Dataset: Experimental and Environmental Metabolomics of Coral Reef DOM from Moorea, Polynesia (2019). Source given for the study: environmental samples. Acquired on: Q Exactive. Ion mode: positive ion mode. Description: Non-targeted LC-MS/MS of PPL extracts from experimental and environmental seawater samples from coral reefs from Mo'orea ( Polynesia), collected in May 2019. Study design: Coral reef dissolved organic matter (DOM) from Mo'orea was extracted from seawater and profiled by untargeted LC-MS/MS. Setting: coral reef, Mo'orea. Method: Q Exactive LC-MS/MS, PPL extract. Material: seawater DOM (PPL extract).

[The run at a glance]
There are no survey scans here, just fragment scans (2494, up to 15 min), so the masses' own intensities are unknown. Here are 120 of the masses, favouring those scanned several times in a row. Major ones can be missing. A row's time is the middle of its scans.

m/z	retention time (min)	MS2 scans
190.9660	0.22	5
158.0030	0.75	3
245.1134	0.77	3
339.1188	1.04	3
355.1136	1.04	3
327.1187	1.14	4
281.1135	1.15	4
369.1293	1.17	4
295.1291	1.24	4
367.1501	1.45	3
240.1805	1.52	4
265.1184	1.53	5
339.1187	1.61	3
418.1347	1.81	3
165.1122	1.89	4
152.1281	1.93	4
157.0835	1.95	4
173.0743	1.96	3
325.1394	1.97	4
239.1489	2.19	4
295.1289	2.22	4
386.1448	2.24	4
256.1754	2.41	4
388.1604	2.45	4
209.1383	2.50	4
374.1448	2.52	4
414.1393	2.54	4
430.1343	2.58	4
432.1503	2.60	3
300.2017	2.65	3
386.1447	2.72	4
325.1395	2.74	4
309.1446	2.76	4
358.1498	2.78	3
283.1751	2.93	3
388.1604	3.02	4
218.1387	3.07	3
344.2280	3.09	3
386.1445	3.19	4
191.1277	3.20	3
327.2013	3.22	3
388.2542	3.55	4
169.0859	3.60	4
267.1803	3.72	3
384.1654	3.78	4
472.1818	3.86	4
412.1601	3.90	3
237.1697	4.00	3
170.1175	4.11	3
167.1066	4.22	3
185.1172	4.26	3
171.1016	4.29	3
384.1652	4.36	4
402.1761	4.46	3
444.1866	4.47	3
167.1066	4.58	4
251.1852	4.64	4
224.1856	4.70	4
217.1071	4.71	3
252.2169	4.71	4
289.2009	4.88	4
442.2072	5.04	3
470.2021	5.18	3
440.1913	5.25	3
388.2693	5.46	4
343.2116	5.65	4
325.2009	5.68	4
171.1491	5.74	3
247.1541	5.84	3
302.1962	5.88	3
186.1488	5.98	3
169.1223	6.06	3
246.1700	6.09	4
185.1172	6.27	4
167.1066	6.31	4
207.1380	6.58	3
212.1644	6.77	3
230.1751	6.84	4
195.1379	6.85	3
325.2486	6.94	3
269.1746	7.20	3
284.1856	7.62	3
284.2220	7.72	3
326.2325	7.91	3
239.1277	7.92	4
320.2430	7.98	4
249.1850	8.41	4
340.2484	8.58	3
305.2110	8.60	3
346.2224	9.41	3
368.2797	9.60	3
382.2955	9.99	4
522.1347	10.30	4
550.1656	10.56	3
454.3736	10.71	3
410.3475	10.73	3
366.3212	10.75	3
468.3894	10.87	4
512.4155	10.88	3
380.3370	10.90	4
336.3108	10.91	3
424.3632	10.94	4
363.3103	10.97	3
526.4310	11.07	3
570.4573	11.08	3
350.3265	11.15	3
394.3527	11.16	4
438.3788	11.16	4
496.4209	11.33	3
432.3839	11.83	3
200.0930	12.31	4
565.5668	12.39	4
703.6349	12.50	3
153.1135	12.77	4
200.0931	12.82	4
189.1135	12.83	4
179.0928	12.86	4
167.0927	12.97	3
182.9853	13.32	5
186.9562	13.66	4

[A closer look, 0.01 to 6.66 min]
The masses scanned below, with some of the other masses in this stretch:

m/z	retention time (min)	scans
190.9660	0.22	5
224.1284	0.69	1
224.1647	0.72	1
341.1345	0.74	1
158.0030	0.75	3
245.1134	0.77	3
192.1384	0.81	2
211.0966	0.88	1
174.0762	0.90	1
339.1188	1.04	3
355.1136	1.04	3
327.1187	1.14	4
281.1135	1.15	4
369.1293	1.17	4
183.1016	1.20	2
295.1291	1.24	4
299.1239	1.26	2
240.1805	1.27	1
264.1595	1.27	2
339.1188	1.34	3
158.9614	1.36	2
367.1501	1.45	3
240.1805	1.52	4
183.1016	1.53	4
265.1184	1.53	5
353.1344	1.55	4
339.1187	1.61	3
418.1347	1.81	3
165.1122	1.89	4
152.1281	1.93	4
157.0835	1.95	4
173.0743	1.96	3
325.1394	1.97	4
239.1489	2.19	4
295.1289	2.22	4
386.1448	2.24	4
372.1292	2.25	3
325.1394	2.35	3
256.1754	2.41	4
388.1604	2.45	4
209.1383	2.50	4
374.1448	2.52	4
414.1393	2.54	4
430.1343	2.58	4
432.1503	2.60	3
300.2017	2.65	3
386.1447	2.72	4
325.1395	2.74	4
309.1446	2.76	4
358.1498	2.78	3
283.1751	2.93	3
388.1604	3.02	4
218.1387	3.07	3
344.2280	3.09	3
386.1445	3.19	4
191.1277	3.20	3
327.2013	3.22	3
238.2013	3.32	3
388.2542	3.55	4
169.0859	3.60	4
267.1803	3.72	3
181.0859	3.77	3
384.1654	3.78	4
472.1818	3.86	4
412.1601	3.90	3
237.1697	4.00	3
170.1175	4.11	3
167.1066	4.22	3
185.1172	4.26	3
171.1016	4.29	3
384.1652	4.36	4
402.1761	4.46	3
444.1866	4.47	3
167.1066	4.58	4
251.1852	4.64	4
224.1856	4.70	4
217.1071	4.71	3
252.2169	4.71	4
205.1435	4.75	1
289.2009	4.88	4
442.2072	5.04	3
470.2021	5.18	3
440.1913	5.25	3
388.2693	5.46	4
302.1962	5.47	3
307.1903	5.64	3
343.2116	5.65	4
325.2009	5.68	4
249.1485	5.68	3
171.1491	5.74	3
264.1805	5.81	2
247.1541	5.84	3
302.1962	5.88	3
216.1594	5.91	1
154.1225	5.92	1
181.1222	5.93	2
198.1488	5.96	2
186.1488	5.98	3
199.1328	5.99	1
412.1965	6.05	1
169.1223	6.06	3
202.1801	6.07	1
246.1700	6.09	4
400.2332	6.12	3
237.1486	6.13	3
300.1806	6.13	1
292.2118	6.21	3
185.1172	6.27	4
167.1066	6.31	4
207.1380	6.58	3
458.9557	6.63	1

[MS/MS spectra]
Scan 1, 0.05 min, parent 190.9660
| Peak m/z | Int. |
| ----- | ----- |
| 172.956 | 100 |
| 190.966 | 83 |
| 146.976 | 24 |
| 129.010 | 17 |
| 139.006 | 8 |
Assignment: Likely formula C7H4Cl2O2 ([M+H]+, ion C7H5Cl2O2+).
Peak assignments:
- m/z 190.966 C7H5Cl2O2+ precursor
- m/z 172.956 C7H3Cl2O+
- m/z 146.976 C6H5Cl2+
Ranked candidates for C7H4Cl2O2 [M+H]+:
- 2,4-Dichlorobenzoic acid, O=C(O)c1ccc(Cl)cc1Cl 0.30
- 2,6-dichlorobenzoic acid, O=C(O)c1c(Cl)cccc1Cl 0.10
- 2,5-dichlorobenzoic acid, O=C(O)c1cc(Cl)ccc1Cl 0.09
- 3,4-dichlorobenzoic acid, O=C(O)c1ccc(Cl)c(Cl)c1 0.05
- 2,3-dichlorobenzoic acid, O=C(O)c1cccc(Cl)c1Cl 0.05
- not listed 0.41

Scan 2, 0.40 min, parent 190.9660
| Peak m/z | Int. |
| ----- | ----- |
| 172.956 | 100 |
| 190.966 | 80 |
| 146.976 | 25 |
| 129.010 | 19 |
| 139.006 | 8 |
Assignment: Likely formula C7H4Cl2O2 ([M+H]+, ion C7H5Cl2O2+).
Peak assignments:
- m/z 190.966 C7H5Cl2O2+ precursor
- m/z 172.956 C7H3Cl2O+
- m/z 146.976 C6H5Cl2+
Ranked candidates for C7H4Cl2O2 [M+H]+:
- 2,4-Dichlorobenzoic acid, O=C(O)c1ccc(Cl)cc1Cl 0.30
- 2,6-dichlorobenzoic acid, O=C(O)c1c(Cl)cccc1Cl 0.10
- 2,5-dichlorobenzoic acid, O=C(O)c1cc(Cl)ccc1Cl 0.09
- 3,4-dichlorobenzoic acid, O=C(O)c1ccc(Cl)c(Cl)c1 0.05
- 2,3-dichlorobenzoic acid, O=C(O)c1cccc(Cl)c1Cl 0.05
- not listed 0.41

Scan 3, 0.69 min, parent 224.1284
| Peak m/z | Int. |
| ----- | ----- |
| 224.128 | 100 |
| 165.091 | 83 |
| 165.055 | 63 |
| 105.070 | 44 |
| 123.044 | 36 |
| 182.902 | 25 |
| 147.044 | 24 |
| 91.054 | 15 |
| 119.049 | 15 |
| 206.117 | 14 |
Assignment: Ion formula C12H18NO3+; adduct and structure open.
Peak assignments:
- m/z 224.128 C12H18NO3+ precursor
- m/z 206.117 C12H16NO2+
- m/z 165.091 C10H13O2+
- m/z 165.055 C9H9O3+
- m/z 147.044 C9H7O2+
- m/z 123.044 C7H7O2+
- m/z 119.049 C8H7O+
- m/z 105.070 C8H9+
- m/z 91.054 C7H7+

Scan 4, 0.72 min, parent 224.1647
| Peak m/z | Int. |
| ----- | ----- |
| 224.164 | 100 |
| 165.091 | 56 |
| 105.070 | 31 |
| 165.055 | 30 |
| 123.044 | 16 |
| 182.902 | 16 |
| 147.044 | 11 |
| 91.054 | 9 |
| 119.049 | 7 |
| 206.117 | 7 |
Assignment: Ion formula C13H22NO2+; adduct and structure open.
Peak assignments:
- m/z 224.164 C13H22NO2+ precursor
- m/z 165.091 C10H13O2+
- m/z 123.044 C7H7O2+
- m/z 119.049 C8H7O+
- m/z 105.070 C8H9+
- m/z 91.054 C7H7+

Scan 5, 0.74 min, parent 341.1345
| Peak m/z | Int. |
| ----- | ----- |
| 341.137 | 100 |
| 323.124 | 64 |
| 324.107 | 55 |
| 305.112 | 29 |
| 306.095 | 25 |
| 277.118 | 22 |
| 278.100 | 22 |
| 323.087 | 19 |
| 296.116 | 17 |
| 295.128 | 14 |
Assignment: Likely formula C15H20N2O7 ([M+H]+, ion C15H21N2O7+). Likely class: Carboxylic acids and derivatives.
Peak assignments:
- m/z 341.137 C15H21N2O7+ precursor
- m/z 324.107 C15H18NO7+
- m/z 323.124 C15H19N2O6+
- m/z 295.128 C14H19N2O5+
- m/z 277.118 C14H17N2O4+

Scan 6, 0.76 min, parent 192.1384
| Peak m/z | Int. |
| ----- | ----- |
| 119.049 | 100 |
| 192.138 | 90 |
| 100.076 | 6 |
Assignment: Ion formula C12H18NO+; adduct and structure open. Likely class: Benzene and substituted derivatives.
Peak assignments:
- m/z 192.138 C12H18NO+ precursor
- m/z 119.049 C8H7O+
- m/z 100.076 C5H10NO+

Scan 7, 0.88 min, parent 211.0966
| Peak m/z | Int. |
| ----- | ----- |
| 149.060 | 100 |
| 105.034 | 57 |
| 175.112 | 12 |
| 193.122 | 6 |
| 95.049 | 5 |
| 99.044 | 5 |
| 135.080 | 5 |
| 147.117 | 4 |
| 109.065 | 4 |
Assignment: Ion formula C11H15O4+; adduct and structure open.
Peak assignments:
- m/z 149.060 C9H9O2+
- m/z 135.080 C9H11O+
- m/z 109.065 C7H9O+
- m/z 105.034 C7H5O+
- m/z 99.044 C5H7O2+
- m/z 95.049 C6H7O+

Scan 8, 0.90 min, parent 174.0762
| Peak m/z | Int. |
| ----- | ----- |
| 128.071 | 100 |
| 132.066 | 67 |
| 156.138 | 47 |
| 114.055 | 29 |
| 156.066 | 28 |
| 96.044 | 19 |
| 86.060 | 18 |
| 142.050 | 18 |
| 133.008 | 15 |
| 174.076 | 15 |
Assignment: Likely formula C7H11NO4 ([M+H]+, ion C7H12NO4+).
Peak assignments:
- m/z 174.076 C7H12NO4+ precursor
- m/z 156.066 C7H10NO3+
- m/z 142.050 C6H8NO3+
- m/z 132.066 C5H10NO3+
- m/z 128.071 C6H10NO2+
- m/z 114.055 C5H8NO2+
- m/z 96.044 C5H6NO+
- m/z 86.060 C4H8NO+

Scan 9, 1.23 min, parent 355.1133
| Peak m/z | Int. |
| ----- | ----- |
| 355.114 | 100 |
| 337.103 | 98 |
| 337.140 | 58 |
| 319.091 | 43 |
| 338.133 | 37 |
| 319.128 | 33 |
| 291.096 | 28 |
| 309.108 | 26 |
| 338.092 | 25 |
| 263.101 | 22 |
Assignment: Likely formula C15H18N2O8 ([M+H]+, ion C15H19N2O8+).
Peak assignments:
- m/z 355.114 C15H19N2O8+ precursor
- m/z 337.103 C15H17N2O7+
- m/z 309.108 C14H17N2O6+

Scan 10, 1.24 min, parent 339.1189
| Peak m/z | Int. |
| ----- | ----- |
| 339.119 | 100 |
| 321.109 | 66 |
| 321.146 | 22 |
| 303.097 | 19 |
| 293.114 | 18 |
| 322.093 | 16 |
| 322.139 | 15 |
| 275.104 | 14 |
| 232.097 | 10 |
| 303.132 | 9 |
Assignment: Likely formula C15H18N2O7 ([M+H]+, ion C15H19N2O7+).
Peak assignments:
- m/z 339.119 C15H19N2O7+ precursor
- m/z 322.093 C15H16NO7+
- m/z 321.109 C15H17N2O6+
- m/z 293.114 C14H17N2O5+
- m/z 232.097 C13H14NO3+

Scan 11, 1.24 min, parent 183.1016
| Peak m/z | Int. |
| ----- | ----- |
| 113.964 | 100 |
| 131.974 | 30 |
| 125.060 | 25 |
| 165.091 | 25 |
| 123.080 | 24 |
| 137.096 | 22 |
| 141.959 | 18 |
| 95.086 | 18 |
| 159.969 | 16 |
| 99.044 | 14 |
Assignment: Likely formula C10H14O3 ([M+H]+, ion C10H15O3+). Some main peaks are unassigned, so the spectrum may be mixed.

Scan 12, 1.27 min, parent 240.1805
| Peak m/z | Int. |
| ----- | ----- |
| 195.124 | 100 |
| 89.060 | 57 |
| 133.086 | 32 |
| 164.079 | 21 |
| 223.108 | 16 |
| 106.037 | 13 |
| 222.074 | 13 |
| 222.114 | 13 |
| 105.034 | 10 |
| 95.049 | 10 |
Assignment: Likely formula C10H22O5 ([M+NH4]+, ion C10H26NO5+). A better scan would help confirm this.
Peak assignments:
- m/z 195.124 C8H19O5+
- m/z 95.049 C6H7O+
- m/z 89.060 C4H9O2+

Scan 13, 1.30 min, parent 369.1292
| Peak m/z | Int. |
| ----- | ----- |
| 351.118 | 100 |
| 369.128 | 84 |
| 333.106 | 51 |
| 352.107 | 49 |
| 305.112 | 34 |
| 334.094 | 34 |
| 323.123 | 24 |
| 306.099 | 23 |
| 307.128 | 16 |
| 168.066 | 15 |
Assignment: Ion formula C16H21N2O8+; adduct and structure open. A better scan would help confirm this.

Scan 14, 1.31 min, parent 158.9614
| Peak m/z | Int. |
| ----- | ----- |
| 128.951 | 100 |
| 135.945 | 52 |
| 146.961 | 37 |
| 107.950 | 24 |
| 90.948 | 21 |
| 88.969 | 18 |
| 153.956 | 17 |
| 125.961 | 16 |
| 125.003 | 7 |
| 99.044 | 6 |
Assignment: Likely salt cluster ion.

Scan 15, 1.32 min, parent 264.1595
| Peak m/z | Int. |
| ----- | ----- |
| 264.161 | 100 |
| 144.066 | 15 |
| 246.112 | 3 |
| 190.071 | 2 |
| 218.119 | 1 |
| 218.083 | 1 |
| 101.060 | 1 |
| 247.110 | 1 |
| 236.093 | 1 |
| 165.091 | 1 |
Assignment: Tentative composition C15H22NO3+.
Peak assignments:
- m/z 264.161 C15H22NO3+ precursor
- m/z 165.091 C10H13O2+
- m/z 144.066 C6H10NO3+
- m/z 101.060 C5H9O2+

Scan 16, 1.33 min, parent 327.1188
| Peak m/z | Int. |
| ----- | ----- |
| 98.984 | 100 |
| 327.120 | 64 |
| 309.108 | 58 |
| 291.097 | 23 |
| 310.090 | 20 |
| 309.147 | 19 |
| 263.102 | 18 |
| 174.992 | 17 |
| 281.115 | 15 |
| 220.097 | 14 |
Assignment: Ion formula C14H19N2O7+; adduct and structure open.

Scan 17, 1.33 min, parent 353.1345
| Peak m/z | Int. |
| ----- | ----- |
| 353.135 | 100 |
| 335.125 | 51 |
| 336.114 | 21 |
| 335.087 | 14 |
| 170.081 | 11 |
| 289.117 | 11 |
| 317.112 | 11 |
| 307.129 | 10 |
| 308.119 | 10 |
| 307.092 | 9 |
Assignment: Tentative composition C16H21N2O7+.
Peak assignments:
- m/z 353.135 C16H21N2O7+ precursor
- m/z 335.125 C16H19N2O6+
- m/z 307.129 C15H19N2O5+
- m/z 307.092 C14H15N2O6+
- m/z 170.081 C8H12NO3+

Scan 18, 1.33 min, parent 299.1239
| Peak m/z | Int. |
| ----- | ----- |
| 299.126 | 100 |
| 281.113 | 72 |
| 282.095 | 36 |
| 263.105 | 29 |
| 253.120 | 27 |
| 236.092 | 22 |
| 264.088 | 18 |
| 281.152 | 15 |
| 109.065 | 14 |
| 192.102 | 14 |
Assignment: Losses from the precursor: H2O to 281.113, CH2O2 to 253.120. Low-mass fragments fit 109.065 C7H9O+.

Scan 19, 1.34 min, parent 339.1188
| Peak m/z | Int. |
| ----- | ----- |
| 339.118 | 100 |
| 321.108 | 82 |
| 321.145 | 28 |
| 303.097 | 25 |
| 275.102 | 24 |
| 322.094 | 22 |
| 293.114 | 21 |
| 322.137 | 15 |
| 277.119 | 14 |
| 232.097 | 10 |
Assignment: Likely formula C15H18N2O7 ([M+H]+, ion C15H19N2O7+).
Peak assignments:
- m/z 339.118 C15H19N2O7+ precursor
- m/z 321.108 C15H17N2O6+
- m/z 303.097 C15H15N2O5+
- m/z 293.114 C14H17N2O5+
- m/z 277.119 C14H17N2O4+
- m/z 275.102 C14H15N2O4+
- m/z 232.097 C13H14NO3+

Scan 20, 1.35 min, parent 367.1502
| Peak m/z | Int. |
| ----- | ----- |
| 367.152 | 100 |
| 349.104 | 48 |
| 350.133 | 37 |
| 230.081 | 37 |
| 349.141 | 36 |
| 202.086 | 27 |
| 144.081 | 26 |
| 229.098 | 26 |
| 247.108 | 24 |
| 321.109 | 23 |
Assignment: Likely formula C17H22N2O7 ([M+H]+, ion C17H23N2O7+).
Peak assignments:
- m/z 367.152 C17H23N2O7+ precursor
- m/z 349.141 C17H21N2O6+
- m/z 321.109 C15H17N2O6+
- m/z 247.108 C13H15N2O3+
- m/z 230.081 C13H12NO3+
- m/z 229.098 C13H13N2O2+
- m/z 202.086 C12H12NO2+
- m/z 144.081 C10H10N+

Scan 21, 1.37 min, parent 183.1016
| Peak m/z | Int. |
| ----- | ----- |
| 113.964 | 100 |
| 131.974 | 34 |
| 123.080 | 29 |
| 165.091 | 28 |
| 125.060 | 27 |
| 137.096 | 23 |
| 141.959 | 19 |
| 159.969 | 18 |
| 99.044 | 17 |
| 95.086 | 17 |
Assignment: Likely formula C10H14O3 ([M+H]+, ion C10H15O3+).

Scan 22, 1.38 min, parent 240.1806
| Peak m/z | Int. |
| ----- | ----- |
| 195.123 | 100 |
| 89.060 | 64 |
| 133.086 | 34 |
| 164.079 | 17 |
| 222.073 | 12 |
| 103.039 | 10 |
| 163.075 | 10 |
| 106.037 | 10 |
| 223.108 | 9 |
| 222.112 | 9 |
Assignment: Likely formula C10H22O5 ([M+NH4]+, ion C10H26NO5+). A better scan would help confirm this.
Peak assignments:
- m/z 195.123 C8H19O5+
- m/z 103.039 C4H7O3+
- m/z 89.060 C4H9O2+

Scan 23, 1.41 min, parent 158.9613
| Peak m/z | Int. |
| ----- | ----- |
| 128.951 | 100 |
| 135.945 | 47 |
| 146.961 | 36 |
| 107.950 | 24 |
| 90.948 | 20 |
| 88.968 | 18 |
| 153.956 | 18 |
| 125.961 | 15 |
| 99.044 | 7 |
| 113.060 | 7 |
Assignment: Likely salt cluster ion.

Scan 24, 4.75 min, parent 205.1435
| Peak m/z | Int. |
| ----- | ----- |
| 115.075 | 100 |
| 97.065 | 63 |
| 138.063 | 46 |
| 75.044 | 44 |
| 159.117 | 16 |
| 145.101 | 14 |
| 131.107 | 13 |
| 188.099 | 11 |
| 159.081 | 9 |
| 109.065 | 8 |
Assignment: Likely formula C10H20O4 ([M+H]+, ion C10H21O4+).
Peak assignments:
- m/z 131.107 C7H15O2+
- m/z 115.075 C6H11O2+
- m/z 109.065 C7H9O+
- m/z 97.065 C6H9O+
- m/z 75.044 C3H7O2+

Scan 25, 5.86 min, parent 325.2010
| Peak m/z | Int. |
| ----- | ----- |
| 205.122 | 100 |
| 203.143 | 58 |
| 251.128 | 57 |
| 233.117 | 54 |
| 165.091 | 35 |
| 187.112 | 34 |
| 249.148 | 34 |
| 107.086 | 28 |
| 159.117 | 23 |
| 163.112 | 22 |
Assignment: Ion formula C18H29O5+; adduct and structure open.
Peak assignments:
- m/z 251.128 C14H19O4+
- m/z 249.148 C15H21O3+
- m/z 205.122 C13H17O2+
- m/z 203.143 C14H19O+
- m/z 165.091 C10H13O2+
- m/z 163.112 C11H15O+
- m/z 159.117 C12H15+
- m/z 107.086 C8H11+

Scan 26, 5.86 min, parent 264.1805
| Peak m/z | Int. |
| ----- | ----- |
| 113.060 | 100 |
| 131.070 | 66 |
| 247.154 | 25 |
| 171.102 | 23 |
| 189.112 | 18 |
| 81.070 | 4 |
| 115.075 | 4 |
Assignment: Likely formula C12H22O5 ([M+NH4]+, ion C12H26NO5+).
Peak assignments:
- m/z 247.154 C12H23O5+
- m/z 189.112 C9H17O4+
- m/z 171.102 C9H15O3+
- m/z 131.070 C6H11O3+
- m/z 115.075 C6H11O2+
- m/z 113.060 C6H9O2+
- m/z 81.070 C6H9+

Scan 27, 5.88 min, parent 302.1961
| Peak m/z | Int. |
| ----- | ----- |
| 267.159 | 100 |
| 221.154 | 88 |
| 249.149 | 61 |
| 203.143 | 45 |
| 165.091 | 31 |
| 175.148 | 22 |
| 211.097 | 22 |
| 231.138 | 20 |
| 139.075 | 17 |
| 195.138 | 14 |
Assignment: Likely formula C15H24O5 ([M+NH4]+, ion C15H28NO5+).
Peak assignments:
- m/z 267.159 C15H23O4+
- m/z 249.149 C15H21O3+
- m/z 231.138 C15H19O2+
- m/z 221.154 C14H21O2+
- m/z 203.143 C14H19O+
- m/z 195.138 C12H19O2+
- m/z 175.148 C13H19+
- m/z 165.091 C10H13O2+
- m/z 139.075 C8H11O2+

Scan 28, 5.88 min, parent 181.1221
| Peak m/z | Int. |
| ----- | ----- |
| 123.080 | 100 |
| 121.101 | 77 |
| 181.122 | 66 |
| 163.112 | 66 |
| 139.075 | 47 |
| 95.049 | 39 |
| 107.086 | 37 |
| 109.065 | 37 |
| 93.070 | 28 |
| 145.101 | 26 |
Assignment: Ion formula C11H17O2+; adduct and structure open.
Peak assignments:
- m/z 181.122 C11H17O2+ precursor
- m/z 163.112 C11H15O+
- m/z 145.101 C11H13+
- m/z 139.075 C8H11O2+
- m/z 123.080 C8H11O+
- m/z 121.101 C9H13+
- m/z 109.065 C7H9O+
- m/z 107.086 C8H11+
- m/z 95.049 C6H7O+
- m/z 93.070 C7H9+

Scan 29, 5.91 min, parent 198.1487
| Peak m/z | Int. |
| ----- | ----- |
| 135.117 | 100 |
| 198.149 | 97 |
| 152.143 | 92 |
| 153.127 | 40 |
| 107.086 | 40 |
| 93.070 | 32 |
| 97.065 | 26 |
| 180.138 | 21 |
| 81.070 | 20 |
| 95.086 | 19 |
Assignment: Ion formula C11H20NO2+; adduct and structure open.
Peak assignments:
- m/z 198.149 C11H20NO2+ precursor
- m/z 180.138 C11H18NO+
- m/z 153.127 C10H17O+
- m/z 152.143 C10H18N+
- m/z 135.117 C10H15+
- m/z 107.086 C8H11+
- m/z 97.065 C6H9O+
- m/z 95.086 C7H11+
- m/z 93.070 C7H9+
- m/z 81.070 C6H9+

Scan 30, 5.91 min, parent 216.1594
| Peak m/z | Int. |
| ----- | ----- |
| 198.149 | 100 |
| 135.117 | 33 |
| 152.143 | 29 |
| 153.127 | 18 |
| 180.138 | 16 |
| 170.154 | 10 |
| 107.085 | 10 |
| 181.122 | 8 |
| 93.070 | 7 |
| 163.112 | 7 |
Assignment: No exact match. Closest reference: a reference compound, CCCC(C)CC(CN)CC(=O)O ([M+H]+ 188.1645), shifted by +27.9949 (+CO). Likely C11H21NO3, observed as [M+H]+. The link is tentative.
Peak assignments:
- m/z 198.149 C11H20NO2+
- m/z 181.122 C11H17O2+
- m/z 180.138 C11H18NO+
- m/z 170.154 C10H20NO+
- m/z 163.112 C11H15O+
- m/z 153.127 C10H17O+
- m/z 152.143 C10H18N+
- m/z 135.117 C10H15+
- m/z 107.085 C8H11+
- m/z 93.070 C7H9+

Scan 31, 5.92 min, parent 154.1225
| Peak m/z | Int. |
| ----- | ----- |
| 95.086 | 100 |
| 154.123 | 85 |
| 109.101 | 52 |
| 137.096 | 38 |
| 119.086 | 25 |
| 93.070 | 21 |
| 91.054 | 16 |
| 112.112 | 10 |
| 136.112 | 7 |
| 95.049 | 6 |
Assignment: Ion formula C9H16NO+; adduct and structure open.
Peak assignments:
- m/z 154.123 C9H16NO+ precursor
- m/z 137.096 C9H13O+
- m/z 136.112 C9H14N+
- m/z 119.086 C9H11+
- m/z 112.112 C7H14N+
- m/z 109.101 C8H13+
- m/z 95.086 C7H11+
- m/z 95.049 C6H7O+
- m/z 93.070 C7H9+
- m/z 91.054 C7H7+

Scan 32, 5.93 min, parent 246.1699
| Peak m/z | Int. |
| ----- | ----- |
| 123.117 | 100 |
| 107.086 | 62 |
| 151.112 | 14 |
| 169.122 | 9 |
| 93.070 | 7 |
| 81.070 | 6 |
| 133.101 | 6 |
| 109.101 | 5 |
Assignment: Ion formula C12H24NO4+; adduct and structure open.
Peak assignments:
- m/z 169.122 C10H17O2+
- m/z 151.112 C10H15O+
- m/z 133.101 C10H13+
- m/z 123.117 C9H15+
- m/z 109.101 C8H13+
- m/z 107.086 C8H11+
- m/z 93.070 C7H9+
- m/z 81.070 C6H9+

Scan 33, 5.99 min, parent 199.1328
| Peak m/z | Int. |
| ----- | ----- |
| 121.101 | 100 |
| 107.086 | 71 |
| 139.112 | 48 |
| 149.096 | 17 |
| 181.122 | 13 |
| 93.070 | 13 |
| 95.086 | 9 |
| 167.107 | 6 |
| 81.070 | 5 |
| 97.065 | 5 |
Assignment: Comes out with scan 30, and together they fit one molecule, C11H21NO3, as [M+H]+ there and [M+H-NH3]+ here. That would make the ion C11H19O3+.
Peak assignments:
- m/z 181.122 C11H17O2+
- m/z 167.107 C10H15O2+
- m/z 149.096 C10H13O+
- m/z 139.112 C9H15O+
- m/z 121.101 C9H13+
- m/z 107.086 C8H11+
- m/z 97.065 C6H9O+
- m/z 95.086 C7H11+
- m/z 93.070 C7H9+
- m/z 81.070 C6H9+

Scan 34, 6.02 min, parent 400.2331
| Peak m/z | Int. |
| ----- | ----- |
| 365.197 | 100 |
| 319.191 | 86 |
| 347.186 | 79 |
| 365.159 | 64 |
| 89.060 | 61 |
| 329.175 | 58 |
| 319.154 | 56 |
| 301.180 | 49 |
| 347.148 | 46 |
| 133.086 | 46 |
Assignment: Likely formula C20H30O7 ([M+NH4]+, ion C20H34NO7+).
Peak assignments:
- m/z 365.197 C20H29O6+
- m/z 347.186 C20H27O5+
- m/z 329.175 C20H25O4+
- m/z 319.191 C19H27O4+
- m/z 319.154 C18H23O5+
- m/z 301.180 C19H25O3+
- m/z 133.086 C6H13O3+
- m/z 89.060 C4H9O2+

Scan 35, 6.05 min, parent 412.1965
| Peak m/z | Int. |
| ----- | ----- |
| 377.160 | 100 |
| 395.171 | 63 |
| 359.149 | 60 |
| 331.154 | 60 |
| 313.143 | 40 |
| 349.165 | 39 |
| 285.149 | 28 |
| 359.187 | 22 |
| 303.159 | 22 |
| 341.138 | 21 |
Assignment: Likely formula C20H26O8 ([M+NH4]+, ion C20H30NO8+).
Peak assignments:
- m/z 395.171 C20H27O8+
- m/z 377.160 C20H25O7+
- m/z 359.149 C20H23O6+
- m/z 349.165 C19H25O6+
- m/z 341.138 C20H21O5+
- m/z 331.154 C19H23O5+
- m/z 313.143 C19H21O4+
- m/z 303.159 C18H23O4+
- m/z 285.149 C18H21O3+

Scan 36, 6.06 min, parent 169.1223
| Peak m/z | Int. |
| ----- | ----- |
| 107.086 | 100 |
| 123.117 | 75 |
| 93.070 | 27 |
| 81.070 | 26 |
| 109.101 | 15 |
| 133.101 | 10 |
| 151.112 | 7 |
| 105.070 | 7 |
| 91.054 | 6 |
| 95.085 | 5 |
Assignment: Ion formula C10H17O2+; adduct and structure open.
Peak assignments:
- m/z 151.112 C10H15O+
- m/z 133.101 C10H13+
- m/z 123.117 C9H15+
- m/z 109.101 C8H13+
- m/z 107.086 C8H11+
- m/z 105.070 C8H9+
- m/z 95.085 C7H11+
- m/z 93.070 C7H9+
- m/z 91.054 C7H7+
- m/z 81.070 C6H9+

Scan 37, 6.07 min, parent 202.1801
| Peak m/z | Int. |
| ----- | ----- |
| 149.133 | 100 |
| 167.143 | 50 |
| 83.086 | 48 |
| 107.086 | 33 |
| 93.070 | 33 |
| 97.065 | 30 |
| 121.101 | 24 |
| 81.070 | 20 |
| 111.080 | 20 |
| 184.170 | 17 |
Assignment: Ion formula C11H24NO2+; adduct and structure open.
Peak assignments:
- m/z 184.170 C11H22NO+
- m/z 167.143 C11H19O+
- m/z 149.133 C11H17+
- m/z 121.101 C9H13+
- m/z 111.080 C7H11O+
- m/z 107.086 C8H11+
- m/z 97.065 C6H9O+
- m/z 93.070 C7H9+
- m/z 83.086 C6H11+
- m/z 81.070 C6H9+

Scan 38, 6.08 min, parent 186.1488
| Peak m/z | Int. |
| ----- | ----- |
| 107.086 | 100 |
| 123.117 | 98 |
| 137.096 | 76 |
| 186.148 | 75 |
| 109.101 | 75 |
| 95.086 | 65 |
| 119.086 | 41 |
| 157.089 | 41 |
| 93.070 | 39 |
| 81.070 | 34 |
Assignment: Ion formula C10H20NO2+; adduct and structure open.
Peak assignments:
- m/z 186.148 C10H20NO2+ precursor
- m/z 137.096 C9H13O+
- m/z 123.117 C9H15+
- m/z 119.086 C9H11+
- m/z 109.101 C8H13+
- m/z 107.086 C8H11+
- m/z 95.086 C7H11+
- m/z 93.070 C7H9+
- m/z 81.070 C6H9+

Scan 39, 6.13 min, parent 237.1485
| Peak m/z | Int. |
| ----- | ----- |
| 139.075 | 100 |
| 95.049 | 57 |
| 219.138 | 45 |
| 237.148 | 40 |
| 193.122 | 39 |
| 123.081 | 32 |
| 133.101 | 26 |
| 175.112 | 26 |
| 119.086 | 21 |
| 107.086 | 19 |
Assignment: Likely formula C14H20O3 ([M+H]+, ion C14H21O3+).
Peak assignments:
- m/z 237.148 C14H21O3+ precursor
- m/z 219.138 C14H19O2+
- m/z 193.122 C12H17O2+
- m/z 175.112 C12H15O+
- m/z 139.075 C8H11O2+
- m/z 133.101 C10H13+
- m/z 123.081 C8H11O+
- m/z 119.086 C9H11+
- m/z 107.086 C8H11+
- m/z 95.049 C6H7O+

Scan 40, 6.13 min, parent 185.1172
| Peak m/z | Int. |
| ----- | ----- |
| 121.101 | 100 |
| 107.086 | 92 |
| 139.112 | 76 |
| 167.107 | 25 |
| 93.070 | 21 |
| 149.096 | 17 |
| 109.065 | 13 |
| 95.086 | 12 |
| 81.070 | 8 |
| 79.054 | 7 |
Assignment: Ion formula C10H17O3+; adduct and structure open.
Peak assignments:
- m/z 167.107 C10H15O2+
- m/z 149.096 C10H13O+
- m/z 139.112 C9H15O+
- m/z 121.101 C9H13+
- m/z 109.065 C7H9O+
- m/z 107.086 C8H11+
- m/z 95.086 C7H11+
- m/z 93.070 C7H9+
- m/z 81.070 C6H9+
- m/z 79.054 C6H7+

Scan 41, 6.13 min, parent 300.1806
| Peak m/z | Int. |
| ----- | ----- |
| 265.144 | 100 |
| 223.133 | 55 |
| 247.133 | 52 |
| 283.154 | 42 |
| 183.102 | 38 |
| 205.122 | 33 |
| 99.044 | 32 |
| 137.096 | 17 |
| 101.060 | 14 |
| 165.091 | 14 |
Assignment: Likely formula C15H22O5 ([M+NH4]+, ion C15H26NO5+).
Peak assignments:
- m/z 283.154 C15H23O5+
- m/z 265.144 C15H21O4+
- m/z 247.133 C15H19O3+
- m/z 223.133 C13H19O3+
- m/z 205.122 C13H17O2+
- m/z 183.102 C10H15O3+
- m/z 165.091 C10H13O2+
- m/z 137.096 C9H13O+
- m/z 101.060 C5H9O2+
- m/z 99.044 C5H7O2+

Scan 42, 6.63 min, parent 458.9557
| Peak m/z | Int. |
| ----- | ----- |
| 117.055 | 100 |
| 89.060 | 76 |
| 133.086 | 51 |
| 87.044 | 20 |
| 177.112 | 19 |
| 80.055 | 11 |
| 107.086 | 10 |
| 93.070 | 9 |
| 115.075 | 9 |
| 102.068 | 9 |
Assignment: Low-mass fragments fit 133.086 C6H13O3+, 117.055 C5H9O3+, 115.075 C6H11O2+, 107.086 C8H11+, 93.070 C7H9+, 89.060 C4H9O2+, 87.044 C4H7O2+. Possible markers: 133.086 (polyethylene glycol unit), 89.060 (polyethylene glycol unit).

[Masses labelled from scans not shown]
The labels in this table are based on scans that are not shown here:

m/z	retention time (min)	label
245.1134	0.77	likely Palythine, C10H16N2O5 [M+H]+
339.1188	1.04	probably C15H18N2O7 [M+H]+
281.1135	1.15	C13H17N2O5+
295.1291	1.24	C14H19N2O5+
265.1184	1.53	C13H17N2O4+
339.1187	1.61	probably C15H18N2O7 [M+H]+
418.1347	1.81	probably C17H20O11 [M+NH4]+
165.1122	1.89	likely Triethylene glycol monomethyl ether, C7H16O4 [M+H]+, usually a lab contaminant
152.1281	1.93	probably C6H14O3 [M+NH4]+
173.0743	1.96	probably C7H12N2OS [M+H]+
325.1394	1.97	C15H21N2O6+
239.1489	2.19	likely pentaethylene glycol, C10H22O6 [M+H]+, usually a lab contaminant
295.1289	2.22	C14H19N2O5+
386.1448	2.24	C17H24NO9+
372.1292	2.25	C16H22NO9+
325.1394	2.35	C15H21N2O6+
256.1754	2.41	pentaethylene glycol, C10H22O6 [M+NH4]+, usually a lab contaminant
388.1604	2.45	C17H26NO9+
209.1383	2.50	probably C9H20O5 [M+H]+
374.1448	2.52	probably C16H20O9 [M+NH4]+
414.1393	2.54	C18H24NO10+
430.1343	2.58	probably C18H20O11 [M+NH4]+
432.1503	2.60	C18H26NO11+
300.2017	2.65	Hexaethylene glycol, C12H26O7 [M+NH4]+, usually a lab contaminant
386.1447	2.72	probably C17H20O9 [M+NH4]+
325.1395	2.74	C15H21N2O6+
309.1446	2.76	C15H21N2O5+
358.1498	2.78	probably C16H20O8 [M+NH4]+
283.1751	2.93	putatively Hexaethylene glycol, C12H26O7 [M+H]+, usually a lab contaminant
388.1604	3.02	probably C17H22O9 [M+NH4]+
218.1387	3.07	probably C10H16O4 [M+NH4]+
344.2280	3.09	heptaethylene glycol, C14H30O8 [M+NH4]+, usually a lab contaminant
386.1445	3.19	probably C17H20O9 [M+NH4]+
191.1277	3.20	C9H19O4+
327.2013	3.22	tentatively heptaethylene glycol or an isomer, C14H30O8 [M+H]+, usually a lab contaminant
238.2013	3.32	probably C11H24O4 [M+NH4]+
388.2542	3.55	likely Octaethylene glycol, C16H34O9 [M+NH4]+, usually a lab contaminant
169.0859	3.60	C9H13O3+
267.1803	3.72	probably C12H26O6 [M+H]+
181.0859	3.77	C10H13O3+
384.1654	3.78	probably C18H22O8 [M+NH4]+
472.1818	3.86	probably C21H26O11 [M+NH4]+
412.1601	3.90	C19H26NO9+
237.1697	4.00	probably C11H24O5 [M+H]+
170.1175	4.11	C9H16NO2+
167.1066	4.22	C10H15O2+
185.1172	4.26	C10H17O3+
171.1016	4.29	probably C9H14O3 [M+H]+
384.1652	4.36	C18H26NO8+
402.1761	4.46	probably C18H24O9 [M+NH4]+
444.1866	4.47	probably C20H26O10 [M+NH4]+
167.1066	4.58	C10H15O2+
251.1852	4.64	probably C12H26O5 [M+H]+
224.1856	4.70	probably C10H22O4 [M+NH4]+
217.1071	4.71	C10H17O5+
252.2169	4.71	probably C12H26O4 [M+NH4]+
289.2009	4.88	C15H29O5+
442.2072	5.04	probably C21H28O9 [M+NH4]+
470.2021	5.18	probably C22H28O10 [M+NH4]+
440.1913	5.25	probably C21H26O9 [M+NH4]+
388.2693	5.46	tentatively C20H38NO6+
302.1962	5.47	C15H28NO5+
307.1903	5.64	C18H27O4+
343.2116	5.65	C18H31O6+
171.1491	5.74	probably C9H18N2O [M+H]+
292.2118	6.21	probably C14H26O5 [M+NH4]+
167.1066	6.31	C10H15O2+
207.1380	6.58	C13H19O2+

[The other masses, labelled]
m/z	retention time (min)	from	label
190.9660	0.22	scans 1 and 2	probably C7H4Cl2O2 [M+H]+
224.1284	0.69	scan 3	C12H18NO3+
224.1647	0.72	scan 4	C13H22NO2+
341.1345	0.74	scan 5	probably C15H20N2O7 [M+H]+
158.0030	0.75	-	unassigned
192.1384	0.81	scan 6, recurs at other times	C12H18NO+ (perhaps background, or a peak's tail)
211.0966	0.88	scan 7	C11H15O4+
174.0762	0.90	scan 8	probably C7H11NO4 [M+H]+
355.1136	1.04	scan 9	probably C15H18N2O8 [M+H]+
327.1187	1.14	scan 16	probably C14H19N2O7+
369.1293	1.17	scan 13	probably C16H21N2O8+
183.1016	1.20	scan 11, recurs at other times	probably C10H14O3 [M+H]+ (the spectrum may be mixed) (perhaps background, or a peak's tail)
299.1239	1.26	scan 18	unassigned
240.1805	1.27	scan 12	probably C10H22O5 [M+NH4]+
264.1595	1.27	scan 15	tentatively C15H22NO3+
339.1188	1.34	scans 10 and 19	probably C15H18N2O7 [M+H]+
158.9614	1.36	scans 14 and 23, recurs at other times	probably a salt cluster ion (perhaps background, or a peak's tail)
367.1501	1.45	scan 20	probably C17H22N2O7 [M+H]+
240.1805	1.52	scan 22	probably C10H22O5 [M+NH4]+
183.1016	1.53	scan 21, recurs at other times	probably C10H14O3 [M+H]+ (perhaps background, or a peak's tail)
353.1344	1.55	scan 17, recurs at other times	tentatively C16H21N2O7+ (perhaps background, or a peak's tail)
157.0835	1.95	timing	probably [M+Na]+ of the molecule that gives 152.1281 (C6H14O3)
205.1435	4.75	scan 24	probably C10H20O4 [M+H]+
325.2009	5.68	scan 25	C18H29O5+
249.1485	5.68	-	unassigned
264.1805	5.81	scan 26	probably C12H22O5 [M+NH4]+
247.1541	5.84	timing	probably [M+H]+ of the molecule that gives 264.1805 (C12H22O5)
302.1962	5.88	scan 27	probably C15H24O5 [M+NH4]+
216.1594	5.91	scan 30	probably C11H21NO3 [M+H]+
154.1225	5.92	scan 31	C9H16NO+
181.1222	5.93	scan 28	C11H17O2+
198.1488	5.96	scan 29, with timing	probably [M+H-H2O]+ of the molecule that gives 216.1594 (C11H21NO3)
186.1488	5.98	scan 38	C10H20NO2+
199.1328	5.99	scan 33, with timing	probably [M+H-NH3]+ of the molecule that gives 216.1594 (C11H21NO3)
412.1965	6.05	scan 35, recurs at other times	probably C20H26O8 [M+NH4]+ (perhaps background, or a peak's tail)
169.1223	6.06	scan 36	C10H17O2+
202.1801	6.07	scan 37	C11H24NO2+
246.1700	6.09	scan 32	C12H24NO4+
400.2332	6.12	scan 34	probably C20H30O7 [M+NH4]+
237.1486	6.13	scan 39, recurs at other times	probably C14H20O3 [M+H]+ (perhaps background, or a peak's tail)
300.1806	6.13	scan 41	probably C15H22O5 [M+NH4]+
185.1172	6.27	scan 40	C10H17O3+
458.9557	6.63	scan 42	unassigned

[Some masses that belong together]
- At 1.93 min, 2 masses probably come from one molecule, C6H14O3: 152.1281 [M+NH4]+ and 157.0835 [M+Na]+.
- At 5.81 min, 2 masses probably come from one molecule, C12H22O5: 264.1805 [M+NH4]+ and 247.1541 [M+H]+.
- At 5.91 min, 3 masses probably come from one molecule, C11H21NO3: 216.1594 [M+H]+, 198.1488 [M+H-H2O]+ and 199.1328 [M+H-NH3]+.